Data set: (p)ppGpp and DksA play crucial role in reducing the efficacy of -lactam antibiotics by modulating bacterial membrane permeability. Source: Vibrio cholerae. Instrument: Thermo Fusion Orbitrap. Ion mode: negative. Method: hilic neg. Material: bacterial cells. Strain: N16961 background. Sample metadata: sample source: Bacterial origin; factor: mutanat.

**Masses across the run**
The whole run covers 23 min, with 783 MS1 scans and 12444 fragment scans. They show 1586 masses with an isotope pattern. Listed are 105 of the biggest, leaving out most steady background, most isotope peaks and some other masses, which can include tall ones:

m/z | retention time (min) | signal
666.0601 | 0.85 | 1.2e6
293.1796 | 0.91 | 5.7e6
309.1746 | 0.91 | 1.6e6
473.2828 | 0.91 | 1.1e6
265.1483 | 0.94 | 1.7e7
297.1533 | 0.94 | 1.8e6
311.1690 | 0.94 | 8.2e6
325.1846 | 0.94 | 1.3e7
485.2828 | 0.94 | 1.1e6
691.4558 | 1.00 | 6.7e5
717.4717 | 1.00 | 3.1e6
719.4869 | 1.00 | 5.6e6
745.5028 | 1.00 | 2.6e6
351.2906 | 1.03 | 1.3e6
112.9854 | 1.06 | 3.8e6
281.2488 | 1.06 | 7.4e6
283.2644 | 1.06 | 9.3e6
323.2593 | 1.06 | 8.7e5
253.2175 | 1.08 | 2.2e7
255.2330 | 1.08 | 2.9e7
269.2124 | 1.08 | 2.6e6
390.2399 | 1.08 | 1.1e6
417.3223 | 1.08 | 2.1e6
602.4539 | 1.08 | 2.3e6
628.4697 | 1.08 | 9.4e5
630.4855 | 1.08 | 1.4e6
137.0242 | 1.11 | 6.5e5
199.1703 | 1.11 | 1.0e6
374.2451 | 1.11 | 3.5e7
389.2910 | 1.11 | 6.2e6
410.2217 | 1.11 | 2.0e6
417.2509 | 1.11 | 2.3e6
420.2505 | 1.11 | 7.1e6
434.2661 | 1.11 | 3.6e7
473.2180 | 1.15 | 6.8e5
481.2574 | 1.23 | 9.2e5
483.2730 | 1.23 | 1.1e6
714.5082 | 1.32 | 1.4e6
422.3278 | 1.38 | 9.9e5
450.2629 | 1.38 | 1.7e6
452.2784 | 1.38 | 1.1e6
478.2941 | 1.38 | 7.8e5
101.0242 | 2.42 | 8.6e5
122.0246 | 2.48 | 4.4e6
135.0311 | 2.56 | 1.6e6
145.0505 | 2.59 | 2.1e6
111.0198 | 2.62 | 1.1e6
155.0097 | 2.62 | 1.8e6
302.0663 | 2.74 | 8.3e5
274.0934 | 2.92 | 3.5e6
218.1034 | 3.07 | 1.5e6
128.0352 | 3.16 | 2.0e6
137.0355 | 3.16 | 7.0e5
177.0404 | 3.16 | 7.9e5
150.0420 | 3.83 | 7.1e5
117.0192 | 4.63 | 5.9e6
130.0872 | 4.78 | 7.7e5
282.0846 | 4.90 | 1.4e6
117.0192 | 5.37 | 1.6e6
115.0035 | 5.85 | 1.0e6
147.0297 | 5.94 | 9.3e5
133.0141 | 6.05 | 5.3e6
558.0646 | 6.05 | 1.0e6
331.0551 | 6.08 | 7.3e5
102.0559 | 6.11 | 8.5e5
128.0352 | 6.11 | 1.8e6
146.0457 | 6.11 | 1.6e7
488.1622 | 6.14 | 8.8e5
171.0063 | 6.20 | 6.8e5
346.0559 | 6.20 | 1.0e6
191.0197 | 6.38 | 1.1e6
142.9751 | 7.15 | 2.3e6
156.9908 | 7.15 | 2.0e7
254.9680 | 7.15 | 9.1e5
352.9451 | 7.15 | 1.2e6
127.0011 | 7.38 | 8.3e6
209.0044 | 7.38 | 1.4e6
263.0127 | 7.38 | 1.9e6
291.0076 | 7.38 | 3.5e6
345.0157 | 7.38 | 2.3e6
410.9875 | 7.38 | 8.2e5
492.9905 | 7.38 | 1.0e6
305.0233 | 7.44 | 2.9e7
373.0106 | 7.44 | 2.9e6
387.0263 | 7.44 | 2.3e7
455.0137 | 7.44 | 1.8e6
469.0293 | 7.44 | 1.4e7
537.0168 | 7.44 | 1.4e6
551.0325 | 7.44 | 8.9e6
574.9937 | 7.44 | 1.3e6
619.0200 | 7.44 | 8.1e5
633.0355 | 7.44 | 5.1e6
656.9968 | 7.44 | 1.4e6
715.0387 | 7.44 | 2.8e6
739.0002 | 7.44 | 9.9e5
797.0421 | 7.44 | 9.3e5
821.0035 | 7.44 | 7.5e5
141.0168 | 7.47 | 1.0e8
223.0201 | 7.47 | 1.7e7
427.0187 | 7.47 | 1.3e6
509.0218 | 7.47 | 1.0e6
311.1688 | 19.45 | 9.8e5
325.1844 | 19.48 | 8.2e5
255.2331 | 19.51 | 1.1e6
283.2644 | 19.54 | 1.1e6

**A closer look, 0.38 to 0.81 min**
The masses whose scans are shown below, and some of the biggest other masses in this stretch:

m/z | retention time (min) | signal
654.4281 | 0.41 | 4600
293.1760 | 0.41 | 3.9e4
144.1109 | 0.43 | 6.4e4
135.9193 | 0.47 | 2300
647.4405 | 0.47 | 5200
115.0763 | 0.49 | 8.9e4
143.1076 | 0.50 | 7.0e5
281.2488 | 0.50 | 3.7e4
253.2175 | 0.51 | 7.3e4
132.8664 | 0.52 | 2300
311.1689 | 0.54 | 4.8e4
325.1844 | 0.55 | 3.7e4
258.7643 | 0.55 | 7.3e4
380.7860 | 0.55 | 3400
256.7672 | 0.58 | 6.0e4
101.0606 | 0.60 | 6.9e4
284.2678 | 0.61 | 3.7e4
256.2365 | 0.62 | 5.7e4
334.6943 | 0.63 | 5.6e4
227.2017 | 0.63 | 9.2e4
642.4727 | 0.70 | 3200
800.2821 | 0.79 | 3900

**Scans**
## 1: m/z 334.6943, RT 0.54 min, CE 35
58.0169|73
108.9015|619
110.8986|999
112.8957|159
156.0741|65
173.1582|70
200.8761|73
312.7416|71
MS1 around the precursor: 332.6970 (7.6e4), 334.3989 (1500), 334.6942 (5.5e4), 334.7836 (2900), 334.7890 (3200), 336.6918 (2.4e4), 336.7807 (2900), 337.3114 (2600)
Likely inorganic or metal-containing ion. (p = 0.80)

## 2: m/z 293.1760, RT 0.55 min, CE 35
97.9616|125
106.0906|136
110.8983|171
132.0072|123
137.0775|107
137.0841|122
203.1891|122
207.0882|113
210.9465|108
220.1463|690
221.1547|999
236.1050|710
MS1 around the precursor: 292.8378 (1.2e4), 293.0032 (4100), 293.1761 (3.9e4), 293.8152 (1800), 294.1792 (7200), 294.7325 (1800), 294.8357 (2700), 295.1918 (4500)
Composition C17H25O4-; not identified further. This scan alone may not settle the call. (p = 0.98).
Peak formulas, by exact mass: m/z 220.1463 C14H20O2-•; m/z 221.1547 C14H21O2- (C3H4O2 lost); m/z 236.1050 C13H16O4-•

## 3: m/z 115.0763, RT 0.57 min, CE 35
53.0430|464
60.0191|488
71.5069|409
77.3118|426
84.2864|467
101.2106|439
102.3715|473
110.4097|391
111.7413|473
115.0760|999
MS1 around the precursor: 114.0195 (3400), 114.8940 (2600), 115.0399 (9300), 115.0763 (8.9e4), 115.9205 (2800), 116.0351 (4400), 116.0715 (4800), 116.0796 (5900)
Tentative composition C6H11O2-. This scan alone may not settle the call. Some main peaks are unassigned, so the spectrum may be mixed.

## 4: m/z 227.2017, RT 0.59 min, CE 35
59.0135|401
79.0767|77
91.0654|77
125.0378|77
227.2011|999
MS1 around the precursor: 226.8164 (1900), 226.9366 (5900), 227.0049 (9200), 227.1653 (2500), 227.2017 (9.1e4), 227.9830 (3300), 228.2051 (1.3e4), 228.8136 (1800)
C14H27O2-; most likely C14H28O2 as [M-H]-. No structure assigned. (p = 0.76).
Peak formulas, by exact mass: m/z 59.0135 C2H3O2-; m/z 227.2011 precursor
Ranked candidates for C14H28O2 [M-H]-: Dodecyl acetate, CCCCCCCCCCCCOC(C)=O 21%; not listed 79%

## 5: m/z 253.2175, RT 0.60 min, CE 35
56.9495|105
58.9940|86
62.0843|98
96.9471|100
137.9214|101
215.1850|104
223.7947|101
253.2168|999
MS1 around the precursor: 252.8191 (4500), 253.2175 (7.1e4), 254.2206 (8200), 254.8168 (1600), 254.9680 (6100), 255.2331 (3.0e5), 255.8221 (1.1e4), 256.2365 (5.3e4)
Tentative composition C16H29O2-.

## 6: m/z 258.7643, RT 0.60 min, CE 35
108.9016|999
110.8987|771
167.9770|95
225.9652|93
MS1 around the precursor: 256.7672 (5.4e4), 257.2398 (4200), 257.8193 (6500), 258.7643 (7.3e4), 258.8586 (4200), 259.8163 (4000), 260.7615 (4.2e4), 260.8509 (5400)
Likely inorganic or metal-containing ion. (p = 0.65)

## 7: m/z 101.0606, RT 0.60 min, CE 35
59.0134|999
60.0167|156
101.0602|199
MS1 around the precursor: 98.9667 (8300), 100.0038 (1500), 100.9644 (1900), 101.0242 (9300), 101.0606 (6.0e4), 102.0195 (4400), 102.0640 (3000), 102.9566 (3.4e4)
C5H9O2-; most likely C5H10O2 as [M-H]-. No structure assigned. (p = 0.78).
Peak formulas, by exact mass: m/z 59.0134 C2H3O2- (C3H6 lost); m/z 101.0602 precursor
Ranked candidates for C5H10O2 [M-H]-: Propyl acetate, CCCOC(C)=O 11%; Isopropyl acetate, CC(=O)OC(C)C 11%; not listed 78%

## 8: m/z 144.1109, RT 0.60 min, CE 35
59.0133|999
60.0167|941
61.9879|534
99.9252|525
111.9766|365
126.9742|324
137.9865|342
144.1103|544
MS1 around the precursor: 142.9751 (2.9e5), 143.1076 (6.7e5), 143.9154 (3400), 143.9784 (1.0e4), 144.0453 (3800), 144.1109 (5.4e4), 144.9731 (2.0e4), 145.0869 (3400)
Tentative composition C8H15O2-. What was isolated is the M+1 isotope of that ion.

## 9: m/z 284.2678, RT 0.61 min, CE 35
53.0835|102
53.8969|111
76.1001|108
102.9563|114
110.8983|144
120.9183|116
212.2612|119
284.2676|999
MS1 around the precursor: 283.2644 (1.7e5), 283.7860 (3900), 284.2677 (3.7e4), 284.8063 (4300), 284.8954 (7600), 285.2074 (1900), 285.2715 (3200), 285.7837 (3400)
Tentative composition C18H35O2-. What was isolated is the M+1 isotope of that ion.

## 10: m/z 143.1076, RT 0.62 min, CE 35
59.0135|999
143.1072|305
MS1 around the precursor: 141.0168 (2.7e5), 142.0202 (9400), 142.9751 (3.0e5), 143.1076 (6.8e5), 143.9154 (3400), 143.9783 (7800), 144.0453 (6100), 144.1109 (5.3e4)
C8H15O2-; most likely C8H16O2 as [M-H]-. No structure assigned. (p = 0.74).
Peak formulas, by exact mass: m/z 59.0135 C2H3O2- (C6H12 lost); m/z 143.1072 precursor
Ranked candidates for C8H16O2 [M-H]-: Hexyl acetate, CCCCCCOC(C)=O 25%; not listed 75%

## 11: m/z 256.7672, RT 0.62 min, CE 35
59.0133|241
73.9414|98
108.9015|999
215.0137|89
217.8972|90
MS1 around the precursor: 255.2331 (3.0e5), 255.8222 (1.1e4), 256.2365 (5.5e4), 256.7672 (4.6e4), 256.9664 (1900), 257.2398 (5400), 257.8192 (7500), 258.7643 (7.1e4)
Likely inorganic or metal-containing ion. (p = 0.65) The spectrum may be mixed.

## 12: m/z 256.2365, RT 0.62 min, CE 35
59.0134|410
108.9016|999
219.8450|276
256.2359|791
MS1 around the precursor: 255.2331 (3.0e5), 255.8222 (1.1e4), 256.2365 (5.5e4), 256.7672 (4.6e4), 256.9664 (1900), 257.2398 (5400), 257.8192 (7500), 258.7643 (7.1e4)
Composition C16H31O2-; not identified further. What was isolated is the M+1 isotope of that ion. The spectrum may be mixed.

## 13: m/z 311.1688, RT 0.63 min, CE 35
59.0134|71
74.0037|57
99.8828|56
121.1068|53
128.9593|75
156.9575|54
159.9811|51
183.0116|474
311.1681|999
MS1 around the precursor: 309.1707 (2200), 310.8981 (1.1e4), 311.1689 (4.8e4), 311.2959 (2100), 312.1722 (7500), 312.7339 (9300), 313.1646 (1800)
C17H27O3S-; most likely C17H28O3S as [M-H]-. No structure assigned. This scan alone may not settle the call. (p = 0.79).
Peak formulas, by exact mass: m/z 59.0134 C2H3O2-; m/z 183.0116 C8H7O3S-; m/z 311.1681 precursor
Ranked candidates for C17H28O3S [M-H]-: 4-undecan-3-ylbenzenesulfonic acid, CCCCCCCCC(CC)c1ccc(S(=O)(=O)O)cc1 15%; 4-undecylbenzenesulfonic acid, CCCCCCCCCCCc1ccc(S(=O)(=O)O)cc1 7%; C11-LAS, CCCCCCC(CCCC)c1ccc(S(=O)(=O)O)cc1 4%; 4-undecan-2-ylbenzenesulfonic acid, CCCCCCCCCC(C)c1ccc(S(=O)(=O)O)cc1 3%; not listed 71%

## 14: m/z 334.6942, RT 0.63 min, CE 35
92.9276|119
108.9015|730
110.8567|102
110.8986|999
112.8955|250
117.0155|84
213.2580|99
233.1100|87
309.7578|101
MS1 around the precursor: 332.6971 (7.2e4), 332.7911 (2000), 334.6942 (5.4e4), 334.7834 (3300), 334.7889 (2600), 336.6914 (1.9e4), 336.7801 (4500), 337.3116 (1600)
Likely inorganic or metal-containing ion. (p = 0.80)

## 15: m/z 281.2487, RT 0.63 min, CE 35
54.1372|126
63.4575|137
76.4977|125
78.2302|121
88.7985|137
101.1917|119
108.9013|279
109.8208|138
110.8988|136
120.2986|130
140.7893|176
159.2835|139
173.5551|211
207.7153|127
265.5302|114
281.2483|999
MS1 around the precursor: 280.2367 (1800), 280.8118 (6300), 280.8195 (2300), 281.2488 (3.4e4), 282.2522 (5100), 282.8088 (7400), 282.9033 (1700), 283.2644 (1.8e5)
Composition C18H33O2-; not identified further. This scan alone may not settle the call. Some main peaks are unassigned, so the spectrum may be mixed.

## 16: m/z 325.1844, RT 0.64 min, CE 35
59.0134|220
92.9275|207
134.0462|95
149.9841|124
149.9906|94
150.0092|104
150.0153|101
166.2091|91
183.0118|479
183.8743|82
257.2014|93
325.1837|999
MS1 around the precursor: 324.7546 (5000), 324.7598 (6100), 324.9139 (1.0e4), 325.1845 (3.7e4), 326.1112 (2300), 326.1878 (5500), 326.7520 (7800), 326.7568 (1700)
Tentative composition C18H29O3S-. This scan alone may not settle the call.

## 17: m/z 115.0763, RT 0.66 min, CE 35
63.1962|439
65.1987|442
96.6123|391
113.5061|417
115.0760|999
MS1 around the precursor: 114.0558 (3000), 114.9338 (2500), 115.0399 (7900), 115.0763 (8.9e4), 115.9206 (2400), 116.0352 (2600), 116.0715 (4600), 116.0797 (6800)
Tentative composition C6H11O2-. This scan alone may not settle the call. Some main peaks are unassigned, so the spectrum may be mixed.

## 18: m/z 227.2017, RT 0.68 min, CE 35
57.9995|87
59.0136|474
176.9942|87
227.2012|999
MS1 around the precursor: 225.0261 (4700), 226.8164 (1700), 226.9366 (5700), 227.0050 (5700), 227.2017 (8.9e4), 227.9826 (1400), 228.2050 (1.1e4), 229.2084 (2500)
C14H27O2-; most likely C14H28O2 as [M-H]-. No structure assigned. (p = 0.75).
Peak formulas, by exact mass: m/z 59.0136 C2H3O2-; m/z 227.2012 precursor
Ranked candidates for C14H28O2 [M-H]-: Dodecyl acetate, CCCCCCCCCCCCOC(C)=O 25%; not listed 75%

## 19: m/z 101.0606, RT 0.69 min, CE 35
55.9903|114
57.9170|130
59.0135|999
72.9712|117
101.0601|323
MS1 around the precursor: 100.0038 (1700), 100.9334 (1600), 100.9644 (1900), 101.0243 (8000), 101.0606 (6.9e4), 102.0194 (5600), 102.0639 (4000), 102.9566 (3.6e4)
C5H9O2-; most likely C5H10O2 as [M-H]-. No structure assigned. This scan alone may not settle the call. (p = 0.72).
Peak formulas, by exact mass: m/z 59.0135 C2H3O2- (C3H6 lost); m/z 101.0601 precursor

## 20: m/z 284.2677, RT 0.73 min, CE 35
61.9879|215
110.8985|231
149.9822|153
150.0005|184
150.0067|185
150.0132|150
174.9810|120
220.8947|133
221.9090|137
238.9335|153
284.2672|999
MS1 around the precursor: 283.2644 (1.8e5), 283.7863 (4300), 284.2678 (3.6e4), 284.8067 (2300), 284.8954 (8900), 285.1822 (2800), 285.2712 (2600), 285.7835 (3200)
Tentative composition C18H35O2-. What was isolated is the M+1 isotope of that ion.

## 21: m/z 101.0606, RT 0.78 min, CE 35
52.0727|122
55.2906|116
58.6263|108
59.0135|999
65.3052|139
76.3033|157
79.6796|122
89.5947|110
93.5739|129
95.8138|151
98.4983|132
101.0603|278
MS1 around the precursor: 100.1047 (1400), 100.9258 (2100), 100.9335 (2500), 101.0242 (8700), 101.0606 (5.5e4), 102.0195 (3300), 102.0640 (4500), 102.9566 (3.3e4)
Composition C5H9O2-; not identified further. This scan alone may not settle the call.

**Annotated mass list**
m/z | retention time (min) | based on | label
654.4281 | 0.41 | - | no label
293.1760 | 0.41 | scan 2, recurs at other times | probably C17H25O4- (perhaps background, or a peak's tail)
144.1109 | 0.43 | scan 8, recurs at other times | perhaps an isotope peak of C8H15O2- (perhaps background, or a peak's tail)
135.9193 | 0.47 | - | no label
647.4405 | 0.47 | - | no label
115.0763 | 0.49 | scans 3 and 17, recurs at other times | tentatively C6H11O2- (the spectrum may be mixed) (perhaps background, or a peak's tail)
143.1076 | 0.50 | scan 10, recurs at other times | probably C8H16O2 [M-H]- (perhaps background, or a peak's tail)
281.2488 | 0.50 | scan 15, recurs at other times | probably C18H33O2- (the spectrum may be mixed) (perhaps background, or a peak's tail)
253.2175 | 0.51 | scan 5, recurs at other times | tentatively C16H29O2- (perhaps background, or a peak's tail)
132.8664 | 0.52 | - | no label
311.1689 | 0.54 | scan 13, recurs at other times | probably C17H28O3S [M-H]- (perhaps background, or a peak's tail)
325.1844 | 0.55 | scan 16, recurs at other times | tentatively C18H29O3S- (perhaps background, or a peak's tail)
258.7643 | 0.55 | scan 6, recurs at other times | probably an inorganic or metal-containing ion (perhaps background, or a peak's tail)
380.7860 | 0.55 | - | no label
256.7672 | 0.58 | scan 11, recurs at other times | probably an inorganic or metal-containing ion (perhaps background, or a peak's tail)
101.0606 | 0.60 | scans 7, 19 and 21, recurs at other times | probably C5H10O2 [M-H]- (perhaps background, or a peak's tail)
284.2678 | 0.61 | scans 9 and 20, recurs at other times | perhaps an isotope peak of C18H35O2- (perhaps background, or a peak's tail)
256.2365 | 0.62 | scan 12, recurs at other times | perhaps an isotope peak of C16H31O2- (perhaps background, or a peak's tail)
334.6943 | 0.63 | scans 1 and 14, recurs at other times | probably an inorganic or metal-containing ion (perhaps background, or a peak's tail)
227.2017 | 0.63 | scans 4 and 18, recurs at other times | probably C14H28O2 [M-H]- (perhaps background, or a peak's tail)
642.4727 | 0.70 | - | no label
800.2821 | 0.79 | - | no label